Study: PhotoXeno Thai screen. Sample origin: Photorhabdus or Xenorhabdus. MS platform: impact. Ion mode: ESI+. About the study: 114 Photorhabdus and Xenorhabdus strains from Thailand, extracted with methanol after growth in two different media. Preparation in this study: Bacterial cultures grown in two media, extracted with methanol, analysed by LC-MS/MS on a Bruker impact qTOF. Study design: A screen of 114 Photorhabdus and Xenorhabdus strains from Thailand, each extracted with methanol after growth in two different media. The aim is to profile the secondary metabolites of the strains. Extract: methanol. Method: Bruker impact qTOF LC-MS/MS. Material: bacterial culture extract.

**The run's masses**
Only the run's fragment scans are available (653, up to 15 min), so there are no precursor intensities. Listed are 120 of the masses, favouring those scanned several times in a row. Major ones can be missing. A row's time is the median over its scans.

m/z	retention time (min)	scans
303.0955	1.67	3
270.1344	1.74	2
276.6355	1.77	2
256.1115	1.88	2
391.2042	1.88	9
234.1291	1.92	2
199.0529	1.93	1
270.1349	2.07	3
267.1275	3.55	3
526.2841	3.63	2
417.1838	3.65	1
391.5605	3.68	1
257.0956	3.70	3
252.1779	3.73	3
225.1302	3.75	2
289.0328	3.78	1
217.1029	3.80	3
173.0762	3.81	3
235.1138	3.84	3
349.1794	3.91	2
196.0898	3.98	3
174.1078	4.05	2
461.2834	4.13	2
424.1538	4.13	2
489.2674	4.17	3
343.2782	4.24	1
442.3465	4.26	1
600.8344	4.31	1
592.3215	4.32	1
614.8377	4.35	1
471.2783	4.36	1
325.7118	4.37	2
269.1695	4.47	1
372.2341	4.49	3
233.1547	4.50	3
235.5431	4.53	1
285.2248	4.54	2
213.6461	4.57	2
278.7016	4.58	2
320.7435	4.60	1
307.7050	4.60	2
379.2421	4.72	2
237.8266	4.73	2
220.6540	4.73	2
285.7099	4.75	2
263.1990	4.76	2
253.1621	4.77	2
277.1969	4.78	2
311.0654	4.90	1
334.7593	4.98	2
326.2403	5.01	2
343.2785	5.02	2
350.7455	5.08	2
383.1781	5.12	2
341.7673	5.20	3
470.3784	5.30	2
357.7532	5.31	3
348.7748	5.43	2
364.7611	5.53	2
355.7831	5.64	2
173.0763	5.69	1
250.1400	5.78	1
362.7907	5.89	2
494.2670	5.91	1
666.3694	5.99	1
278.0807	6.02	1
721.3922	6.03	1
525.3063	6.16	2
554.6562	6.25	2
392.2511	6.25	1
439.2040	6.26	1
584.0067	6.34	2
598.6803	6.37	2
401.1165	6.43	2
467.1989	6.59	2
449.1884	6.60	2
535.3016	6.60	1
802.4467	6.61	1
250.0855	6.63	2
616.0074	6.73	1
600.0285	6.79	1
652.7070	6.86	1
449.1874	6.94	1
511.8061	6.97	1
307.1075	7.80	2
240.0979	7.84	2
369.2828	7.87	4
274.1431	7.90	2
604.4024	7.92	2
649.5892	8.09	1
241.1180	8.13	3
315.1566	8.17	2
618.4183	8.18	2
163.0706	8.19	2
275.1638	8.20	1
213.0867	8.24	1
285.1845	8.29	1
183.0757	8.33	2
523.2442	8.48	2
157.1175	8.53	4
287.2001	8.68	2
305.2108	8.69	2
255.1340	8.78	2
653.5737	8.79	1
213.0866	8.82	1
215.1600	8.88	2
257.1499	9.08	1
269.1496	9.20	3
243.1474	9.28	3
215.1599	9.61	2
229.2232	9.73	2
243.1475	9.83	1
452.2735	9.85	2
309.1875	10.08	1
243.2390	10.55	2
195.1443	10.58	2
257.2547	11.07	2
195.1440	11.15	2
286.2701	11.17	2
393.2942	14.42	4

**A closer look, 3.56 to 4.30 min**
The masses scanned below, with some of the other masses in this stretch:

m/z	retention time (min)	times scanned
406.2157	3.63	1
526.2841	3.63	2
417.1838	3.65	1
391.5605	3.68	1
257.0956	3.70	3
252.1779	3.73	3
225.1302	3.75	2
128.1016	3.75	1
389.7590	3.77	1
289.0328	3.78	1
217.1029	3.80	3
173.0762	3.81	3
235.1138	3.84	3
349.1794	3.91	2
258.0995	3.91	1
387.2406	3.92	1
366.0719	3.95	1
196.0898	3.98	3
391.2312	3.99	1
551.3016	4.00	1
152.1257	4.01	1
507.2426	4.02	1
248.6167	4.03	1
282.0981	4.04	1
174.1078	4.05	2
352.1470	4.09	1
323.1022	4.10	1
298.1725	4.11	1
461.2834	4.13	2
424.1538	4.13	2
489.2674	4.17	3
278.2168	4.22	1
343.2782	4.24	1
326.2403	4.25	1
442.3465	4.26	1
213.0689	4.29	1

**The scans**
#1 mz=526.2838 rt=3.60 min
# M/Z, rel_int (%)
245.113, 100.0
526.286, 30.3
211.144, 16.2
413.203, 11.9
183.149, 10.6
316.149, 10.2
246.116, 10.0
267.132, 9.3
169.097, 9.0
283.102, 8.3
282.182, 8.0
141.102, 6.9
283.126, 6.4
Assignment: Ion C24H40N5O8+, likely [M+H]+ of C24H39N5O8; structure open. Confidence 0.93. Class: Polypeptides.
Fragment ions: 141.102: C7H13N2O+ | 169.097: C8H13N2O2+ | 183.149: C10H19N2O+ | 211.144: C11H19N2O2+ | 267.132: C13H19N2O4+ | 283.102: C11H15N4O5+ | 526.286: C24H40N5O8+ precursor

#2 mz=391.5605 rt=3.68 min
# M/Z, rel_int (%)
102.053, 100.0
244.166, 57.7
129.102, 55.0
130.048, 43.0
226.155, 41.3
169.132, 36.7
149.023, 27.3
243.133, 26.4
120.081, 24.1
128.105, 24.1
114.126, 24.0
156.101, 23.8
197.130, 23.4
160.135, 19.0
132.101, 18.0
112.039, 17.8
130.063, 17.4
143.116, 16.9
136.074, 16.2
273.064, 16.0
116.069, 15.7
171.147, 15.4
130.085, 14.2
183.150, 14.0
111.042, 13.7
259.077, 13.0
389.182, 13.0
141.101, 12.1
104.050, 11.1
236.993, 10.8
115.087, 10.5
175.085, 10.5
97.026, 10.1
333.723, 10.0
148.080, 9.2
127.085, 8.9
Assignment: Small ions: 116.069 C5H10NO2+, 115.087 C5H11N2O+, 114.126 C7H16N+, 102.053 C4H8NO2+.

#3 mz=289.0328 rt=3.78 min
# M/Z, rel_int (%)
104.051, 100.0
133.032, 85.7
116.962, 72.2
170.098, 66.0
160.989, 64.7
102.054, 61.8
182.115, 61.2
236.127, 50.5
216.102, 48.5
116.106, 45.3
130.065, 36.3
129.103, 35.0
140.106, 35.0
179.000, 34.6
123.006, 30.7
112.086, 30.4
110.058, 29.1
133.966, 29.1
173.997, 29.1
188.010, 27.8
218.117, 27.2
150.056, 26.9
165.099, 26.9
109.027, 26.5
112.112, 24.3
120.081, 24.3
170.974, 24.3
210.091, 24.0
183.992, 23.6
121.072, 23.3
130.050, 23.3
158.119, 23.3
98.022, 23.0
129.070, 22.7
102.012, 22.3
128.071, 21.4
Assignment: Small ions: 102.054 C4H8NO2+.

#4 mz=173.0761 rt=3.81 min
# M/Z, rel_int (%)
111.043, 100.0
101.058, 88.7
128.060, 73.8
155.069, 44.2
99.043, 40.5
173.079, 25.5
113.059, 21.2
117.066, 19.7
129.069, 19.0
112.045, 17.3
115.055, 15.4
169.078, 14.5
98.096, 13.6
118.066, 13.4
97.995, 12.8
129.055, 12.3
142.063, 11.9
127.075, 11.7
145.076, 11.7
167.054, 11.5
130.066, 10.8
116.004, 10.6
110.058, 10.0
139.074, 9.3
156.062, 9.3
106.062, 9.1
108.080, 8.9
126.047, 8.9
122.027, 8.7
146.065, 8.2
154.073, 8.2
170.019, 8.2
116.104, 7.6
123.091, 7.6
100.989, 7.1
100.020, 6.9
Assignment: Not annotated.

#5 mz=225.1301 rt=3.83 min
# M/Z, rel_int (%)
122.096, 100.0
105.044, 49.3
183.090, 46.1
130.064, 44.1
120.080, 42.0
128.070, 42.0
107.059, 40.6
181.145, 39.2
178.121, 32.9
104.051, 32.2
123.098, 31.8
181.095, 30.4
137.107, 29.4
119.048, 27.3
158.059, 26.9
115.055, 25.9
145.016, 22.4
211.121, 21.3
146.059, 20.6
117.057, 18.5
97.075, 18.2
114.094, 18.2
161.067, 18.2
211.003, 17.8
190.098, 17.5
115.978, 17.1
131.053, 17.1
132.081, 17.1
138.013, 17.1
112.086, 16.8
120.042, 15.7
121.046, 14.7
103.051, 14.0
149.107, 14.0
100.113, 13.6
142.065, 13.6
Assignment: Small ions: 100.113 C6H14N+.

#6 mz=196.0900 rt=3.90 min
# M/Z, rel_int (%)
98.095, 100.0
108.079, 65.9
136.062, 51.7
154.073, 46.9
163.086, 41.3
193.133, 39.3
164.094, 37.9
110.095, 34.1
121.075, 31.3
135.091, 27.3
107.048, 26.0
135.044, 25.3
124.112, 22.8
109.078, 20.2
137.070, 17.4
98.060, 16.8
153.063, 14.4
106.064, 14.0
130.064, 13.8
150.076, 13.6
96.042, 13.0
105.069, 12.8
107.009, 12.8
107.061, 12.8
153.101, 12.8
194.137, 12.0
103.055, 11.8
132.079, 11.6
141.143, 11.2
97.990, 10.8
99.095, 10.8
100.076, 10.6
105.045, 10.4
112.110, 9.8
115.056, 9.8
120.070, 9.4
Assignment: No confident match or formula.

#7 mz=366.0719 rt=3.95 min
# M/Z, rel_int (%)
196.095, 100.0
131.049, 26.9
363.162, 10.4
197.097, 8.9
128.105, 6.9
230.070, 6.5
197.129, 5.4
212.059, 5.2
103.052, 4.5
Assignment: Ranked ion formulas (unconfirmed): C15H16N3O6S+, score 0.65. Top candidate: [M+H]+ of C15H15N3O6S. Assuming C15H16N3O6S+: assigned ions: 131.049 C9H7O+, 103.052 C8H7+.

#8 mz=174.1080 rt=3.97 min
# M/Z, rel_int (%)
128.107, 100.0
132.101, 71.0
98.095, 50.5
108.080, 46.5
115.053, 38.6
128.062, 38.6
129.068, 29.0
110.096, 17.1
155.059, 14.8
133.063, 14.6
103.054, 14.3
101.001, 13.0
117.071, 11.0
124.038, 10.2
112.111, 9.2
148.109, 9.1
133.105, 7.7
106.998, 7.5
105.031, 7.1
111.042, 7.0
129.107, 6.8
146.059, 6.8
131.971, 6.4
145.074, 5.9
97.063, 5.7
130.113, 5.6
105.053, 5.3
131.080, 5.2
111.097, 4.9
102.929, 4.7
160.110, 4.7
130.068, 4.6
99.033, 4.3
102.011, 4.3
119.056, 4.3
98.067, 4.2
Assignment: No confident match or formula.

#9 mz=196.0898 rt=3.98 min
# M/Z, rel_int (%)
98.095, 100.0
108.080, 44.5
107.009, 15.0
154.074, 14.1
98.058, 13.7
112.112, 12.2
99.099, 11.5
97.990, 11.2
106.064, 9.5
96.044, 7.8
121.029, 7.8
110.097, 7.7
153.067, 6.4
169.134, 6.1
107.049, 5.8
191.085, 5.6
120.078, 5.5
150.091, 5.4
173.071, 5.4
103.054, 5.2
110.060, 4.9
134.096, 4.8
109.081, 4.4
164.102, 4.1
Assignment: Small ions: 110.097 C7H12N+.

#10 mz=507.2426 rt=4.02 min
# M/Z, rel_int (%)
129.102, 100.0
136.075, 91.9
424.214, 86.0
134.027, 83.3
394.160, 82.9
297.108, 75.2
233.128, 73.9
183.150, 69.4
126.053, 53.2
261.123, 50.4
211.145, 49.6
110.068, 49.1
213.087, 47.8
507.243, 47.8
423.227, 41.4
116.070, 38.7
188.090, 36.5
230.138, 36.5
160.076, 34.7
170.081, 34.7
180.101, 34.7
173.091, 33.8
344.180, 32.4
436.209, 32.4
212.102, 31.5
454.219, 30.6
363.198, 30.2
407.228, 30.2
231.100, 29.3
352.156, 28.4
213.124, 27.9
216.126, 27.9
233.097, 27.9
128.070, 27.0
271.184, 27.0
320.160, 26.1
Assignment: Ion C24H35N4O8+, likely [M+H]+ of C24H34N4O8; structure open. This scan alone may not settle the call. Confidence 0.92.
Structure candidates for C24H34N4O8 [M+H]+, most likely first: 7% CC(C)CC(N)C(=O)N1CCCC1C(=O)NC(Cc1ccc(O)cc1)C(=O)NC(CC(=O)O)C(=O)O (in silico) | 4% CCC(C)C(N)C(=O)N1CCCC1C(=O)NC(Cc1ccc(O)cc1)C(=O)NC(CC(=O)O)C(=O)O (in silico) | 89% none of these
Fragment ions: 116.070: C5H10NO2+ | 128.070: C6H10NO2+ | 129.102: C6H13N2O+ | 136.075: C8H10NO+ | 160.076: C10H10NO+ | 170.081: C8H12NO3+ | 173.091: C7H13N2O3+ | 180.101: C10H14NO2+ | 183.150: C10H19N2O+ | 188.090: C8H14NO4+ | 212.102: C9H14N3O3+ | 230.138: C11H20NO4+ | 231.100: C14H15O3+ | 233.097: C17H13O+ | 407.228: C20H31N4O5+ | 454.219: C21H32N3O8+ (C3H3N lost) | 507.243: C24H35N4O8+ precursor

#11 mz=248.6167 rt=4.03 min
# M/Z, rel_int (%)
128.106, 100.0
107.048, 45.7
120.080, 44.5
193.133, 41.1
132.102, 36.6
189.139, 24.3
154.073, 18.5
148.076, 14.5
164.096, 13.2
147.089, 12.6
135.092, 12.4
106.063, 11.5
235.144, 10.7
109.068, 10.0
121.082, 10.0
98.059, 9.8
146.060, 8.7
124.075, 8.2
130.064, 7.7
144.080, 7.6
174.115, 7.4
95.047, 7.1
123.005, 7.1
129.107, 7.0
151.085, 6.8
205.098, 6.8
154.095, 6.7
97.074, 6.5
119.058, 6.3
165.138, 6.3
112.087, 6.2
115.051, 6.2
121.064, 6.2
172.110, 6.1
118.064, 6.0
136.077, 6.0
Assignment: No annotation.

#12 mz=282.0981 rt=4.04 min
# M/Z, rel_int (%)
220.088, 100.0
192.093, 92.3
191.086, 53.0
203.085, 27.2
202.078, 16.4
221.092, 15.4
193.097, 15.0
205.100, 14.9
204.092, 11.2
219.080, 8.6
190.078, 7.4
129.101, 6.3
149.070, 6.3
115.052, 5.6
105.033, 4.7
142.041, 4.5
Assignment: Reads as calcium adduct ion (CaC12H20NO4+). Confidence 0.63.

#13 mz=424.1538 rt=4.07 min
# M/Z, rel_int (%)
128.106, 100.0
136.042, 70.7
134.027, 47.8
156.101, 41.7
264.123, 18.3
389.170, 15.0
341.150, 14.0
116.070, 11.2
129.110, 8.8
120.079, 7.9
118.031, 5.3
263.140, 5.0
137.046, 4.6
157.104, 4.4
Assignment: Small ions: 116.070 C5H10NO2+. Ranked ion formulas (unconfirmed): C24H26NO4S+, score 0.28.

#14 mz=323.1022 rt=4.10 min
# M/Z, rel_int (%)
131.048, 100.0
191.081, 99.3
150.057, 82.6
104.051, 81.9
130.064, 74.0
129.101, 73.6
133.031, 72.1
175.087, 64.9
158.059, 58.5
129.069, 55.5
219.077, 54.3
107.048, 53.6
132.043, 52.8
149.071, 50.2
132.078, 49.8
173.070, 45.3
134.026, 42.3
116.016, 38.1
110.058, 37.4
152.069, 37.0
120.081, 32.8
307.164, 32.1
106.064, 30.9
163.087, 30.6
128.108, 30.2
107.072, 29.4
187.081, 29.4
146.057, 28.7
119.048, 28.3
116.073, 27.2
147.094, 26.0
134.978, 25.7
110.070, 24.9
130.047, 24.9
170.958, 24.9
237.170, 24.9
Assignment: Ranked ion formulas (unconfirmed): C15H19N2O4S+, score 0.08.

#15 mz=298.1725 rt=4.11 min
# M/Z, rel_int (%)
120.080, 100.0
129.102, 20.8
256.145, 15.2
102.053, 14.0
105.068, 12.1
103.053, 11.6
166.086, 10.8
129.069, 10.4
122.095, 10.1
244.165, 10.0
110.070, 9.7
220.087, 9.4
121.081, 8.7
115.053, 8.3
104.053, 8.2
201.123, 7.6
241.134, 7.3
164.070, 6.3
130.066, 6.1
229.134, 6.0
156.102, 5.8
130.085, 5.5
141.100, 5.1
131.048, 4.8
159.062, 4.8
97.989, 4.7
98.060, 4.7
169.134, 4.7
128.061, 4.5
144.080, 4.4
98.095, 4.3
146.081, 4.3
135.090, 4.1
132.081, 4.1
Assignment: Small ions: 102.053 C4H8NO2+. Ranked ion formulas (unconfirmed): C14H24N3O4+, score 0.12.

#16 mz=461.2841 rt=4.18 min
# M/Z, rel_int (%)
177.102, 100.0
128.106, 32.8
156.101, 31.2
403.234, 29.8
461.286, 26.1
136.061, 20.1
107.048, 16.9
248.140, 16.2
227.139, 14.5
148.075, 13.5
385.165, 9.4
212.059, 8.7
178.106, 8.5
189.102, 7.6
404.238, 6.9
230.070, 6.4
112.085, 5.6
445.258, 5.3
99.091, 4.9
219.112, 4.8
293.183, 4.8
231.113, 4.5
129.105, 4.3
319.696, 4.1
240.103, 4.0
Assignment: Ranked ion formulas (unconfirmed): C22H41N2O8+, score 0.14.

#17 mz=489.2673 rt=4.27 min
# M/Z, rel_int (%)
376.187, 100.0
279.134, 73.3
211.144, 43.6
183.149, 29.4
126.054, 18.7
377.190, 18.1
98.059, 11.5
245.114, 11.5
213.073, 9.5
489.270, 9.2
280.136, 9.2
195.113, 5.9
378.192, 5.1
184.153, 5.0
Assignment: Ion C25H37N4O6+, likely [M+H]+ of C25H36N4O6; structure open. Confidence 0.98. Class: Polypeptides.
Structure candidates for C25H36N4O6 [M+H]+, most likely first: 7% CCC(C)C(N)C(=O)N1CCCC1C(=O)N1CCCC1C(=O)NC(Cc1ccc(O)cc1)C(=O)O (in silico) | 5% CC(C)CC(N)C(=O)N1CCCC1C(=O)N1CCCC1C(=O)NC(Cc1ccc(O)cc1)C(=O)O (in silico) | 88% none of these
Fragment ions: 98.059: C5H8NO+ | 126.054: C6H8NO2+ | 183.149: C10H19N2O+ | 195.113: C10H15N2O2+ | 211.144: C11H19N2O2+ | 489.270: C25H37N4O6+ precursor

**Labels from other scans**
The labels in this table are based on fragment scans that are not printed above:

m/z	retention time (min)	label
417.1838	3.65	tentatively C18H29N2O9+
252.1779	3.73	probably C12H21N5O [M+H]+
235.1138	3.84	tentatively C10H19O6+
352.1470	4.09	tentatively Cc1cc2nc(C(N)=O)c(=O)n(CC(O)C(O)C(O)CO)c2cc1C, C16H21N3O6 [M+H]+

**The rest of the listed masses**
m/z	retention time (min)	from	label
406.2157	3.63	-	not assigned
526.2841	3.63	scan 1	probably C24H39N5O8 [M+H]+
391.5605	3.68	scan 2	not assigned
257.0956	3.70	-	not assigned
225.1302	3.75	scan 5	not assigned
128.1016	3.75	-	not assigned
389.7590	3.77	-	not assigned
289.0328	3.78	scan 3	not assigned
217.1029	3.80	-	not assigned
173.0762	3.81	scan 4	not assigned
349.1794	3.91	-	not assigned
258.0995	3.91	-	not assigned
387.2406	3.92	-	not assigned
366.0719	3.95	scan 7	not assigned
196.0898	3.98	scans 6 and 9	not assigned
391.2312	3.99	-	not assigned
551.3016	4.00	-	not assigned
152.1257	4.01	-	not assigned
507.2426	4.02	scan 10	probably C24H34N4O8 [M+H]+
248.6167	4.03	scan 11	not assigned
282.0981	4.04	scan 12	probably a calcium adduct ion
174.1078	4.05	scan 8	not assigned
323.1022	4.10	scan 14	not assigned
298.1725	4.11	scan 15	not assigned
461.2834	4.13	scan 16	not assigned
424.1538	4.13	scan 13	not assigned
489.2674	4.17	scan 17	probably C25H36N4O6 [M+H]+
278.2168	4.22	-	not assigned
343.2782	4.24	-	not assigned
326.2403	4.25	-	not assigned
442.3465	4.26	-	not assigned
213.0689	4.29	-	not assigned